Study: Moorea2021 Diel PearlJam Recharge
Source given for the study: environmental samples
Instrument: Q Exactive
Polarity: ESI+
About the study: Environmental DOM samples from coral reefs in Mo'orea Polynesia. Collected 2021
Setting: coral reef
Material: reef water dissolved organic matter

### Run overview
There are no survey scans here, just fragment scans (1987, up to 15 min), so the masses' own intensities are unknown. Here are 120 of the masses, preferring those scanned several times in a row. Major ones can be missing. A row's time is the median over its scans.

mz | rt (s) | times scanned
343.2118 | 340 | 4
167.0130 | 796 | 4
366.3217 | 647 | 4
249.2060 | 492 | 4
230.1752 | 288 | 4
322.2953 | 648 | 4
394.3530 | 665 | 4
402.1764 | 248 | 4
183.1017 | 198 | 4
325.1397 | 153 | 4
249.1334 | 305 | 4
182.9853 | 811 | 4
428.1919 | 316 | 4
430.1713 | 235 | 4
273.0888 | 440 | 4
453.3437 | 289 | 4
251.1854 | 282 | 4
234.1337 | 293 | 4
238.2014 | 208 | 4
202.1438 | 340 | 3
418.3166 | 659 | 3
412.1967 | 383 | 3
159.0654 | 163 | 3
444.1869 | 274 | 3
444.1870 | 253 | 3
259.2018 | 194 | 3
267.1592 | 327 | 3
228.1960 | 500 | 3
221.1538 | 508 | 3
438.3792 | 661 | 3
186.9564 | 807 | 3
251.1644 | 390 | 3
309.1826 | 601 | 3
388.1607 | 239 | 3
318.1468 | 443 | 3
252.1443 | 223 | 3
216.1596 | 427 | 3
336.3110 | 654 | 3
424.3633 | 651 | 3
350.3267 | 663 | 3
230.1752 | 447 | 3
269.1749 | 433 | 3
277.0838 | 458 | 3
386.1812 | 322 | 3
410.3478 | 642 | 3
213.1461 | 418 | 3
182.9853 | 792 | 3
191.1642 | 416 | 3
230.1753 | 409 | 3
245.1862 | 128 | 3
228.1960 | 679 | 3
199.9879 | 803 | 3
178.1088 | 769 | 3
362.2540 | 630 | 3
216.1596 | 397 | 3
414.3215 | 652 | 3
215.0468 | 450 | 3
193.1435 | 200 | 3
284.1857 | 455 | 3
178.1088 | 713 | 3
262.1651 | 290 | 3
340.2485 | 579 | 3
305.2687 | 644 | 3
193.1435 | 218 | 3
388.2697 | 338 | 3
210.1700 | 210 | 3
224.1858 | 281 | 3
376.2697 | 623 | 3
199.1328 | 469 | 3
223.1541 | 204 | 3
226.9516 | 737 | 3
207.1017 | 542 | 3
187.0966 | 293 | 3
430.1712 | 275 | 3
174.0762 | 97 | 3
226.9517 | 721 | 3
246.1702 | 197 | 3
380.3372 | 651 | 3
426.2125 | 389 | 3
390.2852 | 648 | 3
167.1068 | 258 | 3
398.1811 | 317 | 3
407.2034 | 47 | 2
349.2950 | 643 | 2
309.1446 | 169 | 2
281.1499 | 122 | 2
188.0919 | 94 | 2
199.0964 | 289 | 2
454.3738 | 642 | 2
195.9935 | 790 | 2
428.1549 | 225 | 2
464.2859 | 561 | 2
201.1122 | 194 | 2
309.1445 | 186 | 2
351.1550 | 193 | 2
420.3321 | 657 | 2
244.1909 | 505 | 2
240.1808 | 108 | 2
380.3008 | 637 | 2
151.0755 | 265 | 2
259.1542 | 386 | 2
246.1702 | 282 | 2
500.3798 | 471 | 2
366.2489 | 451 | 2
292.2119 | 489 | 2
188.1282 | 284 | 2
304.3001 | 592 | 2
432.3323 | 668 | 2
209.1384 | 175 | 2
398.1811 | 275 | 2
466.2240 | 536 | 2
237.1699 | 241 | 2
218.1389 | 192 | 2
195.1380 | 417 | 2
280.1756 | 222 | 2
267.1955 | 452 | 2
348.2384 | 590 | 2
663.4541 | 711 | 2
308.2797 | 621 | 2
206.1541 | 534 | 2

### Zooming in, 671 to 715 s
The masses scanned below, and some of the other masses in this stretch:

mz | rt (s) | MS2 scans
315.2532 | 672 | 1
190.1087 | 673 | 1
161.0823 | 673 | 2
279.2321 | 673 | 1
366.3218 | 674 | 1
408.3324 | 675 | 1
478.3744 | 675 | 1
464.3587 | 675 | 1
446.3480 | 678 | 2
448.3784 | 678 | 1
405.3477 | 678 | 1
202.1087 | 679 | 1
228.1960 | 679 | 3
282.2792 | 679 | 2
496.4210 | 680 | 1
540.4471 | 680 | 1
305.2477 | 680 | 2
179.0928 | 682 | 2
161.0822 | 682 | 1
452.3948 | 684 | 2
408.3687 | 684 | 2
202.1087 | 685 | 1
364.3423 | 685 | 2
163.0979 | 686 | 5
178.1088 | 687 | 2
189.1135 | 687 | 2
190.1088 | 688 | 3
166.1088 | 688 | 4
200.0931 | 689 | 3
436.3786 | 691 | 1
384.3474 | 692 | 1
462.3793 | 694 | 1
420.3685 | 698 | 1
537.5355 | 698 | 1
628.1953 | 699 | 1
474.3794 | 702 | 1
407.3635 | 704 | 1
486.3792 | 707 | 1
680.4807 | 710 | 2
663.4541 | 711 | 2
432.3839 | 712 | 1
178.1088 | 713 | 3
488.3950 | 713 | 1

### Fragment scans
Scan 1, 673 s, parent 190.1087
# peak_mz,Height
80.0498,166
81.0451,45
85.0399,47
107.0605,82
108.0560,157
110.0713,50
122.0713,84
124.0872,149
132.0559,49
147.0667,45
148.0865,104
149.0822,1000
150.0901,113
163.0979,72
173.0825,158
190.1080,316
The ion is C9H12N5+. Estimated probability 0.99.
Annotated peaks:
  m/z 190.1080 precursor
  m/z 173.0825 C9H9N4+ (NH3 lost)
  m/z 163.0979 C8H11N4+ (HCN lost)
  m/z 150.0901 C7H10N4+•
  m/z 149.0822 C7H9N4+ (C2H3N lost)
  m/z 148.0865 C8H10N3+ (CH2N2 lost)
  m/z 147.0667 C7H7N4+ (C2H5N lost)
  m/z 132.0559 C7H6N3+ (C2H6N2 lost)
  m/z 124.0872 C6H10N3+ (C3H2N2 lost)
  m/z 122.0713 C6H8N3+ (C3H4N2 lost)
  m/z 110.0713 C5H8N3+ (C4H4N2 lost)
  m/z 108.0560 C5H6N3+ (C4H6N2 lost)
  m/z 107.0605 C6H7N2+ (C3H5N3 lost)
  m/z 81.0451 C4H5N2+
  m/z 80.0498 C5H6N+

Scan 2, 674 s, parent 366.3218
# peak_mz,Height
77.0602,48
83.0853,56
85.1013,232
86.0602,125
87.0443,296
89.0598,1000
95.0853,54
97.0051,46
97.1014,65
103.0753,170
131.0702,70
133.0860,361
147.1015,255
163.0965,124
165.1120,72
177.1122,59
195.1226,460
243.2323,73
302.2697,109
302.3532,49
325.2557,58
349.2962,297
Ion C19H44NO5+, likely [M+NH4]+ of C19H40O5; structure open. Estimated probability 0.98. Likely class: Organooxygen compounds.
Annotated peaks:
  m/z 349.2962 C19H41O5+ (NH3 lost)
  m/z 302.2697 C17H36NO3+
  m/z 195.1226 C8H19O5+
  m/z 165.1120 C7H17O4+
  m/z 163.0965 C7H15O4+
  m/z 147.1015 C7H15O3+
  m/z 131.0702 C6H11O3+
  m/z 103.0753 C5H11O2+
  m/z 97.1014 C7H13+
  m/z 95.0853 C7H11+
  m/z 87.0443 C4H7O2+
  m/z 85.1013 C6H13+
  m/z 83.0853 C6H11+
  m/z 77.0602 C3H9O2+

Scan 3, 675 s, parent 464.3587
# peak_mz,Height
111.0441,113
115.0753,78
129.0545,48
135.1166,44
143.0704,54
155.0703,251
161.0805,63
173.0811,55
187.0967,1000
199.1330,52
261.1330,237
Ion C24H50NO7+, likely [M+NH4]+ of C24H46O7; structure open. Estimated probability 0.94.
Candidates for C24H46O7 [M+NH4]+, with the chance of each:
  CCCCCCCCCCCOCCOCCOCCOC(=O)CCCCCC(=O)O (in silico) (13%)
  6-[2-[2-(2-dodecoxyethoxy)ethoxy]ethoxy]-6-oxohexanoic acid, CCCCCCCCCCCCOCCOCCOCCOC(=O)CCCCC(=O)O (6%)
  other (81%)
Annotated peaks:
  m/z 199.1330 C11H19O3+
  m/z 187.0967 C9H15O4+
  m/z 173.0811 C8H13O4+
  m/z 161.0805 C7H13O4+
  m/z 155.0703 C8H11O3+
  m/z 143.0704 C7H11O3+
  m/z 135.1166 C10H15+
  m/z 129.0545 C6H9O3+
  m/z 115.0753 C6H11O2+
  m/z 111.0441 C6H7O2+

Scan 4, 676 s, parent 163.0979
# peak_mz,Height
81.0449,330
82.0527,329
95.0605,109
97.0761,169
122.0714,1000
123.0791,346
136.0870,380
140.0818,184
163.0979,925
The ion is C8H11N4+. Estimated probability 1.00.
Annotated peaks:
  m/z 163.0979 precursor
  m/z 136.0870 C7H10N3+ (HCN lost)
  m/z 123.0791 C6H9N3+•
  m/z 122.0714 C6H8N3+ (C2H3N lost)
  m/z 97.0761 C5H9N2+ (C3H2N2 lost)
  m/z 95.0605 C5H7N2+ (C3H4N2 lost)
  m/z 81.0449 C4H5N2+ (C4H6N2 lost)

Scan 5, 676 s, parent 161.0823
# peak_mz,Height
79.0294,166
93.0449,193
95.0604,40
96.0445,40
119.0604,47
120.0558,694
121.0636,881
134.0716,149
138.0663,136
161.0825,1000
The ion is C8H9N4+. Estimated probability 1.00.
Annotated peaks:
  m/z 161.0825 precursor
  m/z 134.0716 C7H8N3+ (HCN lost)
  m/z 121.0636 C6H7N3+•
  m/z 120.0558 C6H6N3+ (C2H3N lost)
  m/z 119.0604 C7H7N2+ (CH2N2 lost)
  m/z 95.0604 C5H7N2+ (C3H2N2 lost)
  m/z 93.0449 C5H5N2+ (C3H4N2 lost)
  m/z 79.0294 C4H3N2+ (C4H6N2 lost)

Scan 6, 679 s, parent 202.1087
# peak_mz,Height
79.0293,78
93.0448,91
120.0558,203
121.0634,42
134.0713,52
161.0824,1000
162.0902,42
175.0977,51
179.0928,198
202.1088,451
The ion is C10H12N5+. Estimated probability 0.99.
Annotated peaks:
  m/z 202.1088 precursor
  m/z 175.0977 C9H11N4+ (HCN lost)
  m/z 161.0824 C8H9N4+ (C2H3N lost)
  m/z 134.0713 C7H8N3+ (C3H4N2 lost)
  m/z 120.0558 C6H6N3+ (C4H6N2 lost)
  m/z 93.0448 C5H5N2+
  m/z 79.0293 C4H3N2+

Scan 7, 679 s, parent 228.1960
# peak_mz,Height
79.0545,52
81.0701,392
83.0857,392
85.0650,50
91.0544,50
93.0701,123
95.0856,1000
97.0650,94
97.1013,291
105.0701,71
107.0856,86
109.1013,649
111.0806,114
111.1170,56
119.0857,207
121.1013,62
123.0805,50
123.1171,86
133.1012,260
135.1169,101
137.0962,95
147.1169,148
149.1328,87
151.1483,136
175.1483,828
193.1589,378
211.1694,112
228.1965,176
The ion is C13H26NO2+. Estimated probability 1.00. Likely class: Fatty Acyls.
Annotated peaks:
  m/z 228.1965 precursor
  m/z 211.1694 C13H23O2+ (NH3 lost)
  m/z 193.1589 C13H21O+ (H2O + NH3 lost)
  m/z 175.1483 C13H19+ (2 H2O + NH3 lost)
  m/z 151.1483 C11H19+ (C2H7NO2 lost)
  m/z 149.1328 C11H17+
  m/z 147.1169 C11H15+
  m/z 135.1169 C10H15+
  m/z 133.1012 C10H13+
  m/z 123.1171 C9H15+
  m/z 123.0805 C8H11O+
  m/z 121.1013 C9H13+
  m/z 119.0857 C9H11+
  m/z 111.1170 C8H15+
  m/z 111.0806 C7H11O+
  m/z 109.1013 C8H13+
  m/z 107.0856 C8H11+
  m/z 105.0701 C8H9+
  m/z 97.1013 C7H13+
  m/z 97.0650 C6H9O+
  m/z 95.0856 C7H11+
  m/z 93.0701 C7H9+
  m/z 91.0544 C7H7+
  m/z 85.0650 C5H9O+
  m/z 83.0857 C6H11+
  m/z 81.0701 C6H9+
  m/z 79.0545 C6H7+

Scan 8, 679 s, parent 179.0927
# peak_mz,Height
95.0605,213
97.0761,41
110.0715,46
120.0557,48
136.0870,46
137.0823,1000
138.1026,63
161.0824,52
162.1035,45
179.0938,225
The ion is C8H11N4O+. Estimated probability 0.96.
Annotated peaks:
  m/z 179.0938 precursor
  m/z 161.0824 C8H9N4+ (H2O lost)
  m/z 137.0823 C6H9N4+ (C2H2O lost)
  m/z 136.0870 C7H10N3+ (HNCO lost)
  m/z 120.0557 C6H6N3+ (C2H5NO lost)
  m/z 110.0715 C5H8N3+ (C3H3NO lost)
  m/z 97.0761 C5H9N2+ (C3H2N2O lost)
  m/z 95.0605 C5H7N2+ (C3H4N2O lost)

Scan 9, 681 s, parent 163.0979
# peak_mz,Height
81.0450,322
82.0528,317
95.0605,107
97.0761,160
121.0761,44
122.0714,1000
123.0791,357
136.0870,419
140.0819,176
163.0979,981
The ion is C8H11N4+. Estimated probability 1.00.
Annotated peaks:
  m/z 163.0979 precursor
  m/z 136.0870 C7H10N3+ (HCN lost)
  m/z 123.0791 C6H9N3+•
  m/z 122.0714 C6H8N3+ (C2H3N lost)
  m/z 121.0761 C7H9N2+ (CH2N2 lost)
  m/z 97.0761 C5H9N2+ (C3H2N2 lost)
  m/z 95.0605 C5H7N2+ (C3H4N2 lost)
  m/z 81.0450 C4H5N2+ (C4H6N2 lost)

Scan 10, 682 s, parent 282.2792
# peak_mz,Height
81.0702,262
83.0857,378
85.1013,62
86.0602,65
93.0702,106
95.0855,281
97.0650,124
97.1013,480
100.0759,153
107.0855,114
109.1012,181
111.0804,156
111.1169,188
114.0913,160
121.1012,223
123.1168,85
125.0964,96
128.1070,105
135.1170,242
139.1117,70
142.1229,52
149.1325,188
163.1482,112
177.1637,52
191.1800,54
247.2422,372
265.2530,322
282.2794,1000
C18H35NO, seen as [M+H]+: FA 18:1 amide.
Annotated peaks:
  m/z 282.2794 precursor
  m/z 265.2530 C18H33O+ (NH3 lost)
  m/z 247.2422 C18H31+ (H2O + NH3 lost)
  m/z 149.1325 C11H17+
  m/z 142.1229 C8H16NO+
  m/z 139.1117 C9H15O+
  m/z 135.1170 C10H15+
  m/z 128.1070 C7H14NO+
  m/z 125.0964 C8H13O+
  m/z 123.1168 C9H15+
  m/z 121.1012 C9H13+
  m/z 114.0913 C6H12NO+
  m/z 111.1169 C8H15+
  m/z 111.0804 C7H11O+
  m/z 109.1012 C8H13+
  m/z 107.0855 C8H11+
  m/z 100.0759 C5H10NO+
  m/z 97.1013 C7H13+
  m/z 97.0650 C6H9O+
  m/z 95.0855 C7H11+
  m/z 93.0702 C7H9+
  m/z 86.0602 C4H8NO+
  m/z 85.1013 C6H13+
  m/z 83.0857 C6H11+
  m/z 81.0702 C6H9+

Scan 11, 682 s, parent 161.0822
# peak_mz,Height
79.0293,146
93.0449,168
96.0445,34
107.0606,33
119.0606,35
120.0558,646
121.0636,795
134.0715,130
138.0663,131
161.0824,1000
The ion is C8H9N4+. Estimated probability 1.00.
Annotated peaks:
  m/z 161.0824 precursor
  m/z 134.0715 C7H8N3+ (HCN lost)
  m/z 121.0636 C6H7N3+•
  m/z 120.0558 C6H6N3+ (C2H3N lost)
  m/z 119.0606 C7H7N2+ (CH2N2 lost)
  m/z 107.0606 C6H7N2+ (C2H2N2 lost)
  m/z 93.0449 C5H5N2+ (C3H4N2 lost)
  m/z 79.0293 C4H3N2+ (C4H6N2 lost)

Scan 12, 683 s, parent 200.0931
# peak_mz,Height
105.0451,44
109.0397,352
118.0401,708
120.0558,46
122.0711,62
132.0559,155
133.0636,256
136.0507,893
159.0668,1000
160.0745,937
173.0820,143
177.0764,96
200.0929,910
The ion is C10H10N5+. Estimated probability 0.93.
Annotated peaks:
  m/z 200.0929 precursor
  m/z 173.0820 C9H9N4+ (HCN lost)
  m/z 160.0745 C8H8N4+•
  m/z 159.0668 C8H7N4+ (C2H3N lost)
  m/z 133.0636 C7H7N3+•
  m/z 132.0559 C7H6N3+ (C3H4N2 lost)
  m/z 122.0711 C6H8N3+ (C4H2N2 lost)
  m/z 120.0558 C6H6N3+ (C4H4N2 lost)
  m/z 118.0401 C6H4N3+ (C4H6N2 lost)
  m/z 105.0451 C6H5N2+ (C4H5N3 lost)

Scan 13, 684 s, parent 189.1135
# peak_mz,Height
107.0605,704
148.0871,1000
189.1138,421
The ion is C10H13N4+. Estimated probability 0.99.
Annotated peaks:
  m/z 189.1138 precursor
  m/z 148.0871 C8H10N3+ (C2H3N lost)
  m/z 107.0605 C6H7N2+ (C4H6N2 lost)

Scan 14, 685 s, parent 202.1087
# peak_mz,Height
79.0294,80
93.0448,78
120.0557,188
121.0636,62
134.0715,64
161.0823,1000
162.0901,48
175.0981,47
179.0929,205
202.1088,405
The ion is C10H12N5+. Estimated probability 0.99.
Annotated peaks:
  m/z 202.1088 precursor
  m/z 175.0981 C9H11N4+ (HCN lost)
  m/z 161.0823 C8H9N4+ (C2H3N lost)
  m/z 134.0715 C7H8N3+ (C3H4N2 lost)
  m/z 120.0557 C6H6N3+ (C4H6N2 lost)
  m/z 93.0448 C5H5N2+
  m/z 79.0294 C4H3N2+

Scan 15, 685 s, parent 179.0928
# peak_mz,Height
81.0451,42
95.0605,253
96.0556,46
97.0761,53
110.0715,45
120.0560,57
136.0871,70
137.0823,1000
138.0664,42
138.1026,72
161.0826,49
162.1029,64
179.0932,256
The ion is C8H11N4O+. Estimated probability 1.00.
Annotated peaks:
  m/z 179.0932 precursor
  m/z 161.0826 C8H9N4+ (H2O lost)
  m/z 138.0664 C6H8N3O+ (C2H3N lost)
  m/z 137.0823 C6H9N4+ (C2H2O lost)
  m/z 136.0871 C7H10N3+ (HNCO lost)
  m/z 120.0560 C6H6N3+ (C2H5NO lost)
  m/z 110.0715 C5H8N3+ (C3H3NO lost)
  m/z 97.0761 C5H9N2+ (C3H2N2O lost)
  m/z 96.0556 C4H6N3+ (C4H5NO lost)
  m/z 95.0605 C5H7N2+ (C3H4N2O lost)
  m/z 81.0451 C4H5N2+ (C4H6N2O lost)

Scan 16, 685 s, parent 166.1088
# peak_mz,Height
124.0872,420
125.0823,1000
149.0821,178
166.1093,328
The ion is C7H12N5+. Estimated probability 1.00.
Annotated peaks:
  m/z 166.1093 precursor
  m/z 149.0821 C7H9N4+ (NH3 lost)
  m/z 125.0823 C5H9N4+ (C2H3N lost)
  m/z 124.0872 C6H10N3+ (CH2N2 lost)

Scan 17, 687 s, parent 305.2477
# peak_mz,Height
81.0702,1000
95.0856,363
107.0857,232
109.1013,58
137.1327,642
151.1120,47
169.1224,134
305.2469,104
The ion is C20H33O2+. Estimated probability 1.00.
Annotated peaks:
  m/z 305.2469 precursor
  m/z 169.1224 C10H17O2+
  m/z 151.1120 C10H15O+
  m/z 137.1327 C10H17+
  m/z 109.1013 C8H13+
  m/z 107.0857 C8H11+
  m/z 95.0856 C7H11+
  m/z 81.0702 C6H9+

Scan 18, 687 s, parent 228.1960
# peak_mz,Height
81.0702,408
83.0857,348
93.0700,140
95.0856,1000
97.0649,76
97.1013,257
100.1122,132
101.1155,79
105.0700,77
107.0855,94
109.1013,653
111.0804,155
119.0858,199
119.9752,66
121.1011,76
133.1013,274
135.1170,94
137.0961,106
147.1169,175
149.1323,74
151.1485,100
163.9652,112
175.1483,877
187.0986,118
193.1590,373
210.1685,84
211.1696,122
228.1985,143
The ion is C13H26NO2+. Estimated probability 1.00. Likely class: Fatty Acyls.
Annotated peaks:
  m/z 228.1985 precursor
  m/z 211.1696 C13H23O2+ (NH3 lost)
  m/z 193.1590 C13H21O+ (H2O + NH3 lost)
  m/z 175.1483 C13H19+ (2 H2O + NH3 lost)
  m/z 151.1485 C11H19+ (C2H7NO2 lost)
  m/z 149.1323 C11H17+
  m/z 147.1169 C11H15+
  m/z 135.1170 C10H15+
  m/z 133.1013 C10H13+
  m/z 121.1011 C9H13+
  m/z 119.0858 C9H11+
  m/z 111.0804 C7H11O+
  m/z 109.1013 C8H13+
  m/z 107.0855 C8H11+
  m/z 105.0700 C8H9+
  m/z 100.1122 C6H14N+
  m/z 97.1013 C7H13+
  m/z 97.0649 C6H9O+
  m/z 95.0856 C7H11+
  m/z 93.0700 C7H9+
  m/z 83.0857 C6H11+
  m/z 81.0702 C6H9+

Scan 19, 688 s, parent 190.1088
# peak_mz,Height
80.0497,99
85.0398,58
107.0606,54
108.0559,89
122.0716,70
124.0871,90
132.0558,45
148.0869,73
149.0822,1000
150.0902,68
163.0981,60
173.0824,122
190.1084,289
The ion is C9H12N5+. Estimated probability 0.99.
Annotated peaks:
  m/z 190.1084 precursor
  m/z 173.0824 C9H9N4+ (NH3 lost)
  m/z 163.0981 C8H11N4+ (HCN lost)
  m/z 149.0822 C7H9N4+ (C2H3N lost)
  m/z 148.0869 C8H10N3+ (CH2N2 lost)
  m/z 132.0558 C7H6N3+ (C2H6N2 lost)
  m/z 124.0871 C6H10N3+ (C3H2N2 lost)
  m/z 122.0716 C6H8N3+ (C3H4N2 lost)
  m/z 108.0559 C5H6N3+ (C4H6N2 lost)
  m/z 107.0606 C6H7N2+ (C3H5N3 lost)
  m/z 80.0497 C5H6N+

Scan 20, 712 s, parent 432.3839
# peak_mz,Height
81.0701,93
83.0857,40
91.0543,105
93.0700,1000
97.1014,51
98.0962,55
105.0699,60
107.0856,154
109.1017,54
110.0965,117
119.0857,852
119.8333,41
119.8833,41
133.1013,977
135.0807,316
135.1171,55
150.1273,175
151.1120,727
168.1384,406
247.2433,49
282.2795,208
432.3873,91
Ion C28H50NO2+, likely [M+H]+ of C28H49NO2; structure open. Estimated probability 0.74.
Annotated peaks:
  m/z 432.3873 precursor
  m/z 282.2795 C18H36NO+
  m/z 168.1384 C10H18NO+
  m/z 151.1120 C10H15O+
  m/z 150.1273 C10H16N+
  m/z 135.1171 C10H15+
  m/z 135.0807 C9H11O+
  m/z 133.1013 C10H13+
  m/z 119.0857 C9H11+
  m/z 110.0965 C7H12N+
  m/z 109.1017 C8H13+
  m/z 107.0856 C8H11+
  m/z 105.0699 C8H9+
  m/z 98.0962 C6H12N+
  m/z 97.1014 C7H13+
  m/z 93.0700 C7H9+
  m/z 91.0543 C7H7+
  m/z 83.0857 C6H11+
  m/z 81.0701 C6H9+

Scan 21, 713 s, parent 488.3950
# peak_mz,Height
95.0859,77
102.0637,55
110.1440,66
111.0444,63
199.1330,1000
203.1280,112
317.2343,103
Ion C27H54NO6+, likely [M+NH4]+ of C27H50O6; structure open. Estimated probability 0.88.
Annotated peaks:
  m/z 203.1280 C10H19O4+
  m/z 199.1330 C11H19O3+
  m/z 111.0444 C6H7O2+
  m/z 95.0859 C7H11+

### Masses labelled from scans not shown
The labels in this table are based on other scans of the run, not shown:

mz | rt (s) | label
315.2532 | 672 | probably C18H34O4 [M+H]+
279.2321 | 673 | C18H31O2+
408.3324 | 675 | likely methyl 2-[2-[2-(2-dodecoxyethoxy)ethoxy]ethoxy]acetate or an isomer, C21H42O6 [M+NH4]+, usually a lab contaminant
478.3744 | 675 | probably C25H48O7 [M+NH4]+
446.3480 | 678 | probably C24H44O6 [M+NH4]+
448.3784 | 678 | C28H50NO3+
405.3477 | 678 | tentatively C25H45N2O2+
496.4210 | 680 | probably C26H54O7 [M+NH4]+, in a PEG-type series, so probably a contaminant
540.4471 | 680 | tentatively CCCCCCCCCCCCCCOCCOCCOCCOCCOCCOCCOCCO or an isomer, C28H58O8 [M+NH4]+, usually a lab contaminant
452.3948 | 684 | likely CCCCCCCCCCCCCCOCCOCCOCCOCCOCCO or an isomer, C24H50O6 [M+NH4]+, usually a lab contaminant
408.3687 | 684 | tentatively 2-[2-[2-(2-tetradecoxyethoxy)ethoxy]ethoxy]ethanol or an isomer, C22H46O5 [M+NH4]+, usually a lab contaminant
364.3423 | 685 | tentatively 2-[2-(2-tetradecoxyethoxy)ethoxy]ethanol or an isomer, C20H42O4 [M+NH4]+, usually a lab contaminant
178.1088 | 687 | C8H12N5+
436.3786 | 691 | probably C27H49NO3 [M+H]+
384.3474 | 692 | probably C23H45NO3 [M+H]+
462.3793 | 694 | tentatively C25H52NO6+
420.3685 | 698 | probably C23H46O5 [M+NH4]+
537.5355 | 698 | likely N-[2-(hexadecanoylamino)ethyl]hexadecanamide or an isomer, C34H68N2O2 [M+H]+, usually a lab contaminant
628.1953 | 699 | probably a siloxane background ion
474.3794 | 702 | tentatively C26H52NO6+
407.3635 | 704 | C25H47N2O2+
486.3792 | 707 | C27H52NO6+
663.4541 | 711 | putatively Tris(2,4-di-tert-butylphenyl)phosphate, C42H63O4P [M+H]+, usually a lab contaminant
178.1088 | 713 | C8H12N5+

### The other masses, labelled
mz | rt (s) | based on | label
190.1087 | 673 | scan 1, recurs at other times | C9H12N5+ (perhaps background, or a peak's tail)
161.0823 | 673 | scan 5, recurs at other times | C8H9N4+ (perhaps background, or a peak's tail)
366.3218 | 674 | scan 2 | probably C19H40O5 [M+NH4]+, in a PEG-type series, so probably a contaminant
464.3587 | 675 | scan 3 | probably C24H46O7 [M+NH4]+
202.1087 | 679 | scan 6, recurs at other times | C10H12N5+ (perhaps background, or a peak's tail)
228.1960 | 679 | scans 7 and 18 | C13H26NO2+
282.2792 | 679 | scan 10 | putatively FA 18:1 amide, C18H35NO [M+H]+, usually a lab contaminant
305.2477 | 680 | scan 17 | C20H33O2+
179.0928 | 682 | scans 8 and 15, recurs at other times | C8H11N4O+ (perhaps background, or a peak's tail)
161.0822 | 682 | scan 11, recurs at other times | C8H9N4+ (perhaps background, or a peak's tail)
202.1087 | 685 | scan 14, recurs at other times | C10H12N5+ (perhaps background, or a peak's tail)
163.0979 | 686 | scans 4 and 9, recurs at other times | C8H11N4+ (perhaps background, or a peak's tail)
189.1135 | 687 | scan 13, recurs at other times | C10H13N4+ (perhaps background, or a peak's tail)
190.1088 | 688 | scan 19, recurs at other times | C9H12N5+ (perhaps background, or a peak's tail)
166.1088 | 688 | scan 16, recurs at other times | C7H12N5+ (perhaps background, or a peak's tail)
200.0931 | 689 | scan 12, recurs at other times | C10H10N5+ (perhaps background, or a peak's tail)
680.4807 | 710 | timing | probably [M+NH4]+ of the molecule that gives 663.4541 (putatively Tris(2,4-di-tert-butylphenyl)phosphate), usually a lab contaminant
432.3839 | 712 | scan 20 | probably C28H49NO2 [M+H]+
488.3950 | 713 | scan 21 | probably C27H50O6 [M+NH4]+

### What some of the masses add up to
- At 711 s, 2 masses probably come from one molecule, putatively Tris(2,4-di-tert-butylphenyl)phosphate (C42H63O4P), usually a lab contaminant: 663.4541 [M+H]+ and 680.4807 [M+NH4]+.